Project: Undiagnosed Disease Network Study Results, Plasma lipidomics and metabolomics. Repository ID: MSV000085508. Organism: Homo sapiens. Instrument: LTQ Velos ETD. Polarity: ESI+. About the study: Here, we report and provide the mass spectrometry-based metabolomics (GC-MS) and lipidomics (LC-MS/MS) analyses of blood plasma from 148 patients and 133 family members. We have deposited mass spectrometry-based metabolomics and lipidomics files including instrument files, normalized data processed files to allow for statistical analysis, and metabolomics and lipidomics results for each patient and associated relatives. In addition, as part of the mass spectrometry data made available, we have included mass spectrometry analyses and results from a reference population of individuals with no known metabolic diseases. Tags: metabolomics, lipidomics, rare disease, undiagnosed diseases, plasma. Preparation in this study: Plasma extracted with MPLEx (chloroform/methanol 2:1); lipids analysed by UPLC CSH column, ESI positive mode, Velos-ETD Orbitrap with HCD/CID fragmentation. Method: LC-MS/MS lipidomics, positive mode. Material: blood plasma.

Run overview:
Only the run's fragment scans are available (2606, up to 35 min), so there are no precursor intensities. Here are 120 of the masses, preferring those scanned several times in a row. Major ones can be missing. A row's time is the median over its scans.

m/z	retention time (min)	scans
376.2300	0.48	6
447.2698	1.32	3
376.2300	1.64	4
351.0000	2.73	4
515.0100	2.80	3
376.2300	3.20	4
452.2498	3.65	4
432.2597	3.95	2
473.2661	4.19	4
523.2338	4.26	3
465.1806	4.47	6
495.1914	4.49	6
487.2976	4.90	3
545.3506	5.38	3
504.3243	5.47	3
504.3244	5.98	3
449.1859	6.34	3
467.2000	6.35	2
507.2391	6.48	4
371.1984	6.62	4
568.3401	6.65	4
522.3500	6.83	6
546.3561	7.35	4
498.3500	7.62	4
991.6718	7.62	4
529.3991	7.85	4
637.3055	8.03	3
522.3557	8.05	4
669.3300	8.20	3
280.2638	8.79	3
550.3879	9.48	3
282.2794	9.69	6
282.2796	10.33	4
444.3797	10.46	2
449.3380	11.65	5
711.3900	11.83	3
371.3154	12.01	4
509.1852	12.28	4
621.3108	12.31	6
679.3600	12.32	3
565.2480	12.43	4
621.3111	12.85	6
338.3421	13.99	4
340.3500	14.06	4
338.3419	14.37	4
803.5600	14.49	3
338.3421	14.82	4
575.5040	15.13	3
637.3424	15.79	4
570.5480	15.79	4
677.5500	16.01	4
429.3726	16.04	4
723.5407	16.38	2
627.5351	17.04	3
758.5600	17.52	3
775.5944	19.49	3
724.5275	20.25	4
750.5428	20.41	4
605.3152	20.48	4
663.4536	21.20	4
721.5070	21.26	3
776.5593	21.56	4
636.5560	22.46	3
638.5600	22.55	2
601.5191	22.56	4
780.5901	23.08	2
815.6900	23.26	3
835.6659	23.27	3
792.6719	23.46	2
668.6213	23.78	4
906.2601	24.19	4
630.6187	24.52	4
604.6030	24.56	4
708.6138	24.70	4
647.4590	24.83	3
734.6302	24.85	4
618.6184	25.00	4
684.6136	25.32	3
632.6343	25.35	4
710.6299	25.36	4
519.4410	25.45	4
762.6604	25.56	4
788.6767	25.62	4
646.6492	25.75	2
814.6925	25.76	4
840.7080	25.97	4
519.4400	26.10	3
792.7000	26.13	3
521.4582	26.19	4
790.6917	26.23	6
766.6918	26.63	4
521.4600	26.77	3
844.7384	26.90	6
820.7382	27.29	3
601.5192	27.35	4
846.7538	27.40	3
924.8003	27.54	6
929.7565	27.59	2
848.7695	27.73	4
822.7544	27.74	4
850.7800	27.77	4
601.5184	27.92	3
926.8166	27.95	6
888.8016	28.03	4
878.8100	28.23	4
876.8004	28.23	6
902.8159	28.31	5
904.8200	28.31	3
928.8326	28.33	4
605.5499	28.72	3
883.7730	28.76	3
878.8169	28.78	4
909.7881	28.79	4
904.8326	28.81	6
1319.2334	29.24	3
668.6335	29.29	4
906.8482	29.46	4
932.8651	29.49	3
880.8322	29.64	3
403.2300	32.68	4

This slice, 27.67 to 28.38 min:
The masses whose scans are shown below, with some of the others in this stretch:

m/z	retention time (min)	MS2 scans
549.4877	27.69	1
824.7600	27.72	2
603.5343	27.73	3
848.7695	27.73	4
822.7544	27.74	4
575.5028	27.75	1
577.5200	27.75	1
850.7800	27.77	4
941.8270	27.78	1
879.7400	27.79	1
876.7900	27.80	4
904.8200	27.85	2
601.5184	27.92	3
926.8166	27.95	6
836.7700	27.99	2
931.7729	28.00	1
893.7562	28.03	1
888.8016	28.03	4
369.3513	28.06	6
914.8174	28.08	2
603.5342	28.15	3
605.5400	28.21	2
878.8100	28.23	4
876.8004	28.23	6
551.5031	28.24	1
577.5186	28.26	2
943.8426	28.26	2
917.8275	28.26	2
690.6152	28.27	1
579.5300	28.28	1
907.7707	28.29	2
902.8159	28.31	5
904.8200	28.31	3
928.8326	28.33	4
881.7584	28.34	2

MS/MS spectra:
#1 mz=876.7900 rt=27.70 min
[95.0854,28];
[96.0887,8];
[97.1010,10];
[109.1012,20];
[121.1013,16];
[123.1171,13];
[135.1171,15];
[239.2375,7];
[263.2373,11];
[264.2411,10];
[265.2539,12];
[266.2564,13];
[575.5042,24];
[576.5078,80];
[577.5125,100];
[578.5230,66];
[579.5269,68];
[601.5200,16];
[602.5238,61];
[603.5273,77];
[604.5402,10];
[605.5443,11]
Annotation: Best ion formula, uncertain: C55H104NO6+. The selected precursor is its M+2 isotope peak.

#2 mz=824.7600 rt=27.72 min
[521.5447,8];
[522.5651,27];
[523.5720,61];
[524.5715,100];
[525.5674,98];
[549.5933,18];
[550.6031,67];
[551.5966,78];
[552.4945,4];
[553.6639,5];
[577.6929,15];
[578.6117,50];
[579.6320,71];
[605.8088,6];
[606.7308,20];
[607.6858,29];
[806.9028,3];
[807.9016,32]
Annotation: Best ion formula, uncertain: C51H100NO6+. The selected precursor is its M+2 isotope peak.

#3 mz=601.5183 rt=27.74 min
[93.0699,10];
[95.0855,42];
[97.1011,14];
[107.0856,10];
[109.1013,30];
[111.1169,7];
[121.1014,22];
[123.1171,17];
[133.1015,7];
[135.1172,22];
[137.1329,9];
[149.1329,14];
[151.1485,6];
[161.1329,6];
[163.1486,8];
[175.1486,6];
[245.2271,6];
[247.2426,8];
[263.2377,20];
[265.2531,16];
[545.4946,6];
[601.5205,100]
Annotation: Best ion formula, uncertain: C39H69O4+. (p = 0.85).
Peak formulas, by exact mass:
  93.0699 C7H9+
  95.0855 C7H11+
  97.1011 C7H13+
  107.0856 C8H11+
  109.1013 C8H13+
  111.1169 C8H15+
  121.1014 C9H13+
  123.1171 C9H15+
  133.1015 C10H13+
  135.1172 C10H15+
  137.1329 C10H17+
  149.1329 C11H17+
  151.1485 C11H19+
  161.1329 C12H17+
  163.1486 C12H19+
  175.1486 C13H19+
  245.2271 C18H29+
  247.2426 C18H31+
  263.2377 C18H31O+
  265.2531 C18H33O+
  545.4946 C36H65O3+
  601.5205 precursor

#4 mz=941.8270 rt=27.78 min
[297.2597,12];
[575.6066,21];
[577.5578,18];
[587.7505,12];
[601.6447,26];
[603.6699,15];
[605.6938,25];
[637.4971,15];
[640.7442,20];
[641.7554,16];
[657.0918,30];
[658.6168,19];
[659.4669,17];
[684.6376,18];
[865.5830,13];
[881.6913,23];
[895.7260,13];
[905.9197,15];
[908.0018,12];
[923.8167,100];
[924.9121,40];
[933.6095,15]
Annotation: Best ion formula, uncertain: C59H109N2O6+. This ion alone may not settle the call.

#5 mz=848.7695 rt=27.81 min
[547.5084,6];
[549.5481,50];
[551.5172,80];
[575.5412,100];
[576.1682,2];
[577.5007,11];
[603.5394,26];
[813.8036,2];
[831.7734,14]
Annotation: Composition C53H102NO6+; not identified further. (p = 0.95). Class: Glycerolipids. A better scan would help confirm this.
Peak formulas, by exact mass:
  547.5084 C36H67O3+
  575.5412 C38H71O3+

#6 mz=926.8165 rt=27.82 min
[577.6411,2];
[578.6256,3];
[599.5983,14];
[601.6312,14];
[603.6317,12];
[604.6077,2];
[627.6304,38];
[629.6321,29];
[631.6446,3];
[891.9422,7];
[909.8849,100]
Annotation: Composition C59H108NO6+; not identified further. A better scan would help confirm this.

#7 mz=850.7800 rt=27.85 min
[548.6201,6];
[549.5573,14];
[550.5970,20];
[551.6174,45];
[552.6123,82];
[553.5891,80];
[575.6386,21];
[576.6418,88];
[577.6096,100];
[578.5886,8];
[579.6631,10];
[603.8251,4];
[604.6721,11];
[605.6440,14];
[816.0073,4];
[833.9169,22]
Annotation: Best ion formula, uncertain: C53H102NO6+. The selected precursor is its M+2 isotope peak.

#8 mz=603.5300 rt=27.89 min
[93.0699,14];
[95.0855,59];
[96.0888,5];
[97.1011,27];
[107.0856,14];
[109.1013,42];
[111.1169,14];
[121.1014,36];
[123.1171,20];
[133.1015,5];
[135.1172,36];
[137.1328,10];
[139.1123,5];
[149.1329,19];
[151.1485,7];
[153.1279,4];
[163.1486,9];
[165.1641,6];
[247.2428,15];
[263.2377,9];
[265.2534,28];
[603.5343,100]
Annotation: By mass alone: 165.1641 C12H21+, 163.1486 C12H19+, 153.1279 C10H17O+, 151.1485 C11H19+, 149.1329 C11H17+, 139.1123 C9H15O+, 137.1328 C10H17+, 135.1172 C10H15+, 133.1015 C10H13+, 123.1171 C9H15+, 121.1014 C9H13+, 111.1169 C8H15+, 109.1013 C8H13+, 107.0856 C8H11+, 97.1011 C7H13+, 95.0855 C7H11+, 93.0699 C7H9+.

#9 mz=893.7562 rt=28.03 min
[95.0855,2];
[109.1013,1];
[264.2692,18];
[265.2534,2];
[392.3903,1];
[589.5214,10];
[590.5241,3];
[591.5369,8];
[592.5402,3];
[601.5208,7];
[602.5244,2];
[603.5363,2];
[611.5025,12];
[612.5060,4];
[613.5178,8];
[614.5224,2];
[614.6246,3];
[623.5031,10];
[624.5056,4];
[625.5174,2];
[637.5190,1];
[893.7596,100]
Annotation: Composition C56H102NaO6+; not identified further. (p = 0.96). Class: Glycerolipids.
Peak formulas, by exact mass:
  95.0855 C7H11+
  109.1013 C8H13+
  265.2534 C18H33O+
  589.5214 C38H69O4+
  591.5369 C38H71O4+
  601.5208 C39H69O4+
  603.5363 C39H71O4+
  623.5031 C39H68NaO4+
  637.5190 C40H70NaO4+
  893.7596 precursor

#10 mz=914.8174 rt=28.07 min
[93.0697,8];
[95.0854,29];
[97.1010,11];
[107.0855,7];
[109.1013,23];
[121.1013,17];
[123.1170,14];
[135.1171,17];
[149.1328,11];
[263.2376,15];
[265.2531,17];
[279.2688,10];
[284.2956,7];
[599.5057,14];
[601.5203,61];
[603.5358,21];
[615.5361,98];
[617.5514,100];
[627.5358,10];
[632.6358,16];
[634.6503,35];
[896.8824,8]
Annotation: Composition C58H108NO6+; not identified further. (p = 1.00). Class: Glycerolipids.
Peak formulas, by exact mass:
  93.0697 C7H9+
  95.0854 C7H11+
  97.1010 C7H13+
  107.0855 C8H11+
  109.1013 C8H13+
  121.1013 C9H13+
  123.1170 C9H15+
  135.1171 C10H15+
  149.1328 C11H17+
  263.2376 C18H31O+
  265.2531 C18H33O+
  279.2688 C19H35O+
  284.2956 C18H38NO+
  599.5057 C39H67O4+
  601.5203 C39H69O4+
  603.5358 C39H71O4+
  615.5361 C40H71O4+
  617.5514 C40H73O4+
  627.5358 C41H71O4+
  632.6358 C42H82NO2+
  634.6503 C42H84NO2+

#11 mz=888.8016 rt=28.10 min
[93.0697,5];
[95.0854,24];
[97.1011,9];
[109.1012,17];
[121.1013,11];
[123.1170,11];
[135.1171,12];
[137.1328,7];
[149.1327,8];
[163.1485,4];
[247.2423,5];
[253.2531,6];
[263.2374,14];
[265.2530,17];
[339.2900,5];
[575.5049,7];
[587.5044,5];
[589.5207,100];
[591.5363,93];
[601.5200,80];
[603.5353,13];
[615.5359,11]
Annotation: [M+NH4]+ of TG 53:3, C56H102O6 (rule-based lipid annotation).
Peak formulas, by exact mass:
  93.0697 C7H9+
  95.0854 C7H11+
  97.1011 C7H13+
  109.1012 C8H13+
  121.1013 C9H13+
  123.1170 C9H15+
  135.1171 C10H15+
  137.1328 C10H17+
  149.1327 C11H17+
  163.1485 C12H19+
  247.2423 C18H31+
  253.2531 C17H33O+
  263.2374 C18H31O+
  265.2530 C18H33O+
  339.2900 C21H39O3+
  575.5049 C37H67O4+
  587.5044 C38H67O4+
  589.5207 C38H69O4+
  591.5363 C38H71O4+
  601.5200 C39H69O4+
  603.5353 C39H71O4+
  615.5359 C40H71O4+

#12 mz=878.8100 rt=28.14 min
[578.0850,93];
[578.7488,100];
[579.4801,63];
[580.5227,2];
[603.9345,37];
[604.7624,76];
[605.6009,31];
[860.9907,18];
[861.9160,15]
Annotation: Best ion formula, uncertain: C55H106NO6+. The selected precursor is its M+2 isotope peak.

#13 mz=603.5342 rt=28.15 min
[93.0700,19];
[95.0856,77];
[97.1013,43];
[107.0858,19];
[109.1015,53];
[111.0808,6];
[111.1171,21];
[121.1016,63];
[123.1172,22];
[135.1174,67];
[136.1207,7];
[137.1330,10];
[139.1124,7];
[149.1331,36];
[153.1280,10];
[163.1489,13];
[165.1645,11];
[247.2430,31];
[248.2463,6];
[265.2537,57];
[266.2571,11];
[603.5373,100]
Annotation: Composition C39H71O4+; not identified further. (p = 1.00). Class: Glycerolipids.
Peak formulas, by exact mass:
  93.0700 C7H9+
  95.0856 C7H11+
  97.1013 C7H13+
  107.0858 C8H11+
  109.1015 C8H13+
  111.0808 C7H11O+
  111.1171 C8H15+
  121.1016 C9H13+
  123.1172 C9H15+
  135.1174 C10H15+
  137.1330 C10H17+
  139.1124 C9H15O+
  149.1331 C11H17+
  153.1280 C10H17O+
  163.1489 C12H19+
  165.1645 C12H21+
  247.2430 C18H31+
  265.2537 C18H33O+
  603.5373 precursor

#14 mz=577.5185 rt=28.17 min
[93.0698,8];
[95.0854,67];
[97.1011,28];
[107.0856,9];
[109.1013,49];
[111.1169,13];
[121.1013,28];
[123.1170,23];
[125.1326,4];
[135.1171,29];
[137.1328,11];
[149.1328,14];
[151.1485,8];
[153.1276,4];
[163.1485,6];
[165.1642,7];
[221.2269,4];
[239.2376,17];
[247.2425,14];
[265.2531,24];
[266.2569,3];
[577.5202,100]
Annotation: Composition C37H69O4+; not identified further. (p = 1.00). Class: Glycerolipids.
Peak formulas, by exact mass:
  93.0698 C7H9+
  95.0854 C7H11+
  97.1011 C7H13+
  107.0856 C8H11+
  109.1013 C8H13+
  111.1169 C8H15+
  121.1013 C9H13+
  123.1170 C9H15+
  125.1326 C9H17+
  135.1171 C10H15+
  137.1328 C10H17+
  149.1328 C11H17+
  151.1485 C11H19+
  153.1276 C10H17O+
  163.1485 C12H19+
  165.1642 C12H21+
  221.2269 C16H29+
  239.2376 C16H31O+
  247.2425 C18H31+
  265.2531 C18H33O+
  577.5202 precursor

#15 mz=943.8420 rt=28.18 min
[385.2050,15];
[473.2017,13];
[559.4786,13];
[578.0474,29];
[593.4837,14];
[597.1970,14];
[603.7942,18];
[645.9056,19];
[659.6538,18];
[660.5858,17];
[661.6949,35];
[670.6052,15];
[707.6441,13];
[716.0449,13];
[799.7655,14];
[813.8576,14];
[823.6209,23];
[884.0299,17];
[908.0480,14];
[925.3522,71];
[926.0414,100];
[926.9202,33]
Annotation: Best ion formula, uncertain: C59H111N2O6+. This ion alone may not settle the call.

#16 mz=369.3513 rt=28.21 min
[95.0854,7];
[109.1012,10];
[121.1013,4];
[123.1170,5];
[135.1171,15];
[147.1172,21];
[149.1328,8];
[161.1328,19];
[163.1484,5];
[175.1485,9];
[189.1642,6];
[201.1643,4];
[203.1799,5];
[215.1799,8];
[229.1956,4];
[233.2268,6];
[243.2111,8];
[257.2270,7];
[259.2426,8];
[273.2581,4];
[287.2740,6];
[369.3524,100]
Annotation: Composition C27H45+; not identified further. (p = 1.00). Class: Steroids and steroid derivatives.
Peak formulas, by exact mass:
  95.0854 C7H11+
  109.1012 C8H13+
  121.1013 C9H13+
  123.1170 C9H15+
  135.1171 C10H15+
  147.1172 C11H15+
  149.1328 C11H17+
  161.1328 C12H17+
  163.1484 C12H19+
  175.1485 C13H19+
  189.1642 C14H21+
  201.1643 C15H21+
  203.1799 C15H23+
  215.1799 C16H23+
  229.1956 C17H25+
  233.2268 C17H29+
  243.2111 C18H27+
  257.2270 C19H29+
  259.2426 C19H31+
  273.2581 C20H33+
  287.2740 C21H35+
  369.3524 precursor

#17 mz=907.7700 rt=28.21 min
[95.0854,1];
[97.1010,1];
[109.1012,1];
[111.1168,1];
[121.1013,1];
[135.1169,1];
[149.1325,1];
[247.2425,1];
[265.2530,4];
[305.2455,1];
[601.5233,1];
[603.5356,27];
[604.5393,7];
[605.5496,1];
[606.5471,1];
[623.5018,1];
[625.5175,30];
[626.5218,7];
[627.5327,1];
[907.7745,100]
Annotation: Likely formula C57H104O6 ([M+Na]+, ion C57H104NaO6+). (p = 0.97). Class: Glycerolipids.
Peak formulas, by exact mass:
  95.0854 C7H11+
  265.2530 C18H33O+
  623.5018 C39H68NaO4+
  907.7745 precursor

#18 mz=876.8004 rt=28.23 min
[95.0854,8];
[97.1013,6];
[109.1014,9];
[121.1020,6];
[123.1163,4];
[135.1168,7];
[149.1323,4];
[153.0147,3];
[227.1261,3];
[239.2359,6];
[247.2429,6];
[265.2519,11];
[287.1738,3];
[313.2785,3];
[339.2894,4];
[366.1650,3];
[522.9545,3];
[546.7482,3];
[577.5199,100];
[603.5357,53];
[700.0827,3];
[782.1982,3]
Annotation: Level 3: TG 52:2 | C55H102O6 | [M+NH4]+.
Peak formulas, by exact mass:
  95.0854 C7H11+
  97.1013 C7H13+
  109.1014 C8H13+
  121.1020 C9H13+
  123.1163 C9H15+
  135.1168 C10H15+
  247.2429 C18H31+
  265.2519 C18H33O+
  339.2894 C21H39O3+
  577.5199 C37H69O4+
  603.5357 C39H71O4+

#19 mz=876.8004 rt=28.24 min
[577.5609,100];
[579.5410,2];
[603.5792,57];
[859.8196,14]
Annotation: Composition C55H106NO6+; not identified further. A better scan would help confirm this.

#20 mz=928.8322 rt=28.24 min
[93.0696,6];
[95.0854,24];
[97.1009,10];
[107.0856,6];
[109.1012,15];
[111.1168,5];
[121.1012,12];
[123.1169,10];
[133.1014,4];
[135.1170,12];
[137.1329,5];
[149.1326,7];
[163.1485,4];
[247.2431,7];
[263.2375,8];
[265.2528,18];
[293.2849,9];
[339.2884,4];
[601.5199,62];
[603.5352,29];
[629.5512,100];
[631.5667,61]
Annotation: [M+NH4]+ of TG 56:4, C59H106O6 (rule-based lipid annotation).
Peak formulas, by exact mass:
  93.0696 C7H9+
  95.0854 C7H11+
  97.1009 C7H13+
  107.0856 C8H11+
  109.1012 C8H13+
  111.1168 C8H15+
  121.1012 C9H13+
  123.1169 C9H15+
  133.1014 C10H13+
  135.1170 C10H15+
  137.1329 C10H17+
  149.1326 C11H17+
  247.2431 C18H31+
  263.2375 C18H31O+
  265.2528 C18H33O+
  293.2849 C20H37O+
  339.2884 C21H39O3+
  601.5199 C39H69O4+
  603.5352 C39H71O4+
  629.5512 C41H73O4+
  631.5667 C41H75O4+

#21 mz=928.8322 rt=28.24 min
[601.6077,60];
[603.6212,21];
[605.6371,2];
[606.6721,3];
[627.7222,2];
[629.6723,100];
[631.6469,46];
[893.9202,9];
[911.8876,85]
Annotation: Best ion formula, uncertain: C59H110NO6+. A better scan would help confirm this.

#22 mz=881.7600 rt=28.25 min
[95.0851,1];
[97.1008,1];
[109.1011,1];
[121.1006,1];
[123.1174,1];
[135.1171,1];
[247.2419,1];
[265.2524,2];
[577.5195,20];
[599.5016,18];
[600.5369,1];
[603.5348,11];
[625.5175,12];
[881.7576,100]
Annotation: Likely formula C55H102O6 ([M+Na]+, ion C55H102NaO6+). (p = 0.98). Class: Glycerolipids.
Peak formulas, by exact mass:
  95.0851 C7H11+
  97.1008 C7H13+
  109.1011 C8H13+
  135.1171 C10H15+
  265.2524 C18H33O+
  625.5175 C39H70NaO4+
  881.7576 precursor

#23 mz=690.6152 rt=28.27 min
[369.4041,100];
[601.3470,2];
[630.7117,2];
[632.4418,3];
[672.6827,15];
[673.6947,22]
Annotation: Best ion formula, uncertain: C47H80NO2+. A better scan would help confirm this. Much of the strong signal is not assigned to this ion.

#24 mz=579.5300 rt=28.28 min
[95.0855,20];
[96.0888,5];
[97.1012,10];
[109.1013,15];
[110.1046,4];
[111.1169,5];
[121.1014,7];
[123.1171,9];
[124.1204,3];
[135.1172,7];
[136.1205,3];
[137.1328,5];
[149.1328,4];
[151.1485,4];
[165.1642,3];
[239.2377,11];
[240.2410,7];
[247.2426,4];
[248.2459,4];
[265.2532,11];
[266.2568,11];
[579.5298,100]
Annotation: By mass alone: 165.1642 C12H21+, 151.1485 C11H19+, 149.1328 C11H17+, 137.1328 C10H17+, 135.1172 C10H15+, 123.1171 C9H15+, 121.1014 C9H13+, 111.1169 C8H15+, 109.1013 C8H13+, 97.1012 C7H13+, 95.0855 C7H11+.

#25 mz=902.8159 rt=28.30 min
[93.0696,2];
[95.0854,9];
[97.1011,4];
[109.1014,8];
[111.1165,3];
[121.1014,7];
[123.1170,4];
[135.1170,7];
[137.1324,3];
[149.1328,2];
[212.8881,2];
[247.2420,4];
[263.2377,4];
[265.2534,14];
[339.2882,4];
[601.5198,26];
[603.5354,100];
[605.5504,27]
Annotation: Comes out with scan 17, and together they fit one molecule, C57H104O6, as [M+Na]+ there and [M+NH4]+ here. [M+NH4]+ of TG 54:3, C57H104O6 (rule-based lipid annotation).
Peak formulas, by exact mass:
  95.0854 C7H11+
  109.1014 C8H13+
  121.1014 C9H13+
  135.1170 C10H15+
  265.2534 C18H33O+
  601.5198 C39H69O4+
  603.5354 C39H71O4+
  605.5504 C39H73O4+

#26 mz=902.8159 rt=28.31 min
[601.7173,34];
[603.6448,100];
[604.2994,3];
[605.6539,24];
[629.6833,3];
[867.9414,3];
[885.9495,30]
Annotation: Appears at about the same time as scan 17, and together they fit one molecule, C57H104O6, as [M+Na]+ there and [M+NH4]+ here. The ion is then C57H108NO6+.
Peak formulas, by exact mass:
  603.6448 C42H83O+

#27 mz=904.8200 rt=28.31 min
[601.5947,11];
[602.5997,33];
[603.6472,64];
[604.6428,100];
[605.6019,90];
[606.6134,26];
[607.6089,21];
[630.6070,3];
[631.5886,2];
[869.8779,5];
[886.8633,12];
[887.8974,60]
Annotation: Best ion formula, uncertain: C57H108NO6+. The selected precursor is its M+2 isotope peak.

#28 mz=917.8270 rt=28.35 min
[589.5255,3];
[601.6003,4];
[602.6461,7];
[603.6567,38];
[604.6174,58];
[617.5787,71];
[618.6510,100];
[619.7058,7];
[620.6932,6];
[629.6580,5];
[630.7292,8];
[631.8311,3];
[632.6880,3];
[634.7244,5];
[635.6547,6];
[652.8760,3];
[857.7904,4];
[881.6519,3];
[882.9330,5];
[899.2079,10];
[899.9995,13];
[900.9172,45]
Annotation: Best ion formula, uncertain: C57H109N2O6+. This ion alone may not settle the call.

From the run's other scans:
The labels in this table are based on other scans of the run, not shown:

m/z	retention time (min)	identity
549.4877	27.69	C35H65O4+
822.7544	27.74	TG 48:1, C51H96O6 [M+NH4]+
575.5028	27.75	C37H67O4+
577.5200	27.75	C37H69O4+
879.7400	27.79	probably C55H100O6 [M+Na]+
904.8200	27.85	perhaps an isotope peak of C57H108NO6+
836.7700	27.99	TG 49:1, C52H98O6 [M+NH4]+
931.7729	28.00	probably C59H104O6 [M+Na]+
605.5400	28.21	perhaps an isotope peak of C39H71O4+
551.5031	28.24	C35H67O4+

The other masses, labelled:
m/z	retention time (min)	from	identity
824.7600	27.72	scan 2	perhaps an isotope peak of C51H100NO6+
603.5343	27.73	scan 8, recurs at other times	not assigned (perhaps background, or a peak's tail)
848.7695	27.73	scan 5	probably C53H102NO6+
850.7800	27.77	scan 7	perhaps an isotope peak of C53H102NO6+
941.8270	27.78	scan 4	tentatively C59H109N2O6+
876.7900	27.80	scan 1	perhaps an isotope peak of C55H104NO6+
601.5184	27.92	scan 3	tentatively C39H69O4+
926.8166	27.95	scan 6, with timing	probably [M+NH4]+ of the molecule that gives 931.7729 (C59H104O6)
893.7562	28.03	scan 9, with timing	probably [M+Na]+ of the molecule that gives 888.8016 (TG 53:3)
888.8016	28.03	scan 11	TG 53:3, C56H102O6 [M+NH4]+
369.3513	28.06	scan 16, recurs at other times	C27H45+ (perhaps background, or a peak's tail)
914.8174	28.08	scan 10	C58H108NO6+
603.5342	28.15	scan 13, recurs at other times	C39H71O4+ (perhaps background, or a peak's tail)
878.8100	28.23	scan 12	perhaps an isotope peak of C55H106NO6+
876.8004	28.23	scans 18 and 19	TG 52:2, C55H102O6 [M+NH4]+
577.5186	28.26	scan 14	C37H69O4+
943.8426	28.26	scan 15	tentatively C59H111N2O6+
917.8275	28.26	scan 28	tentatively C57H109N2O6+
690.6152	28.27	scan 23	tentatively C47H80NO2+ (the spectrum may be mixed)
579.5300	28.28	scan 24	not assigned
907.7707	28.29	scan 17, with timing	probably [M+Na]+ of the molecule that gives 902.8159 (TG 54:3)
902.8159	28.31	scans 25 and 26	TG 54:3, C57H104O6 [M+NH4]+
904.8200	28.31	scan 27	perhaps an isotope peak of C57H108NO6+
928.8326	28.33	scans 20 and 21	TG 56:4, C59H106O6 [M+NH4]+
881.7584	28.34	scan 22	probably C55H102O6 [M+Na]+

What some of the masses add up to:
- At 28.00 min, 2 masses probably come from one molecule, C59H104O6: 931.7729 [M+Na]+ and 926.8166 [M+NH4]+.
- At 28.03 min, 2 masses probably come from one molecule, TG 53:3 (C56H102O6): 888.8016 [M+NH4]+ and 893.7562 [M+Na]+.
- At 28.31 min, 2 masses probably come from one molecule, TG 54:3 (C57H104O6): 902.8159 [M+NH4]+ and 907.7707 [M+Na]+.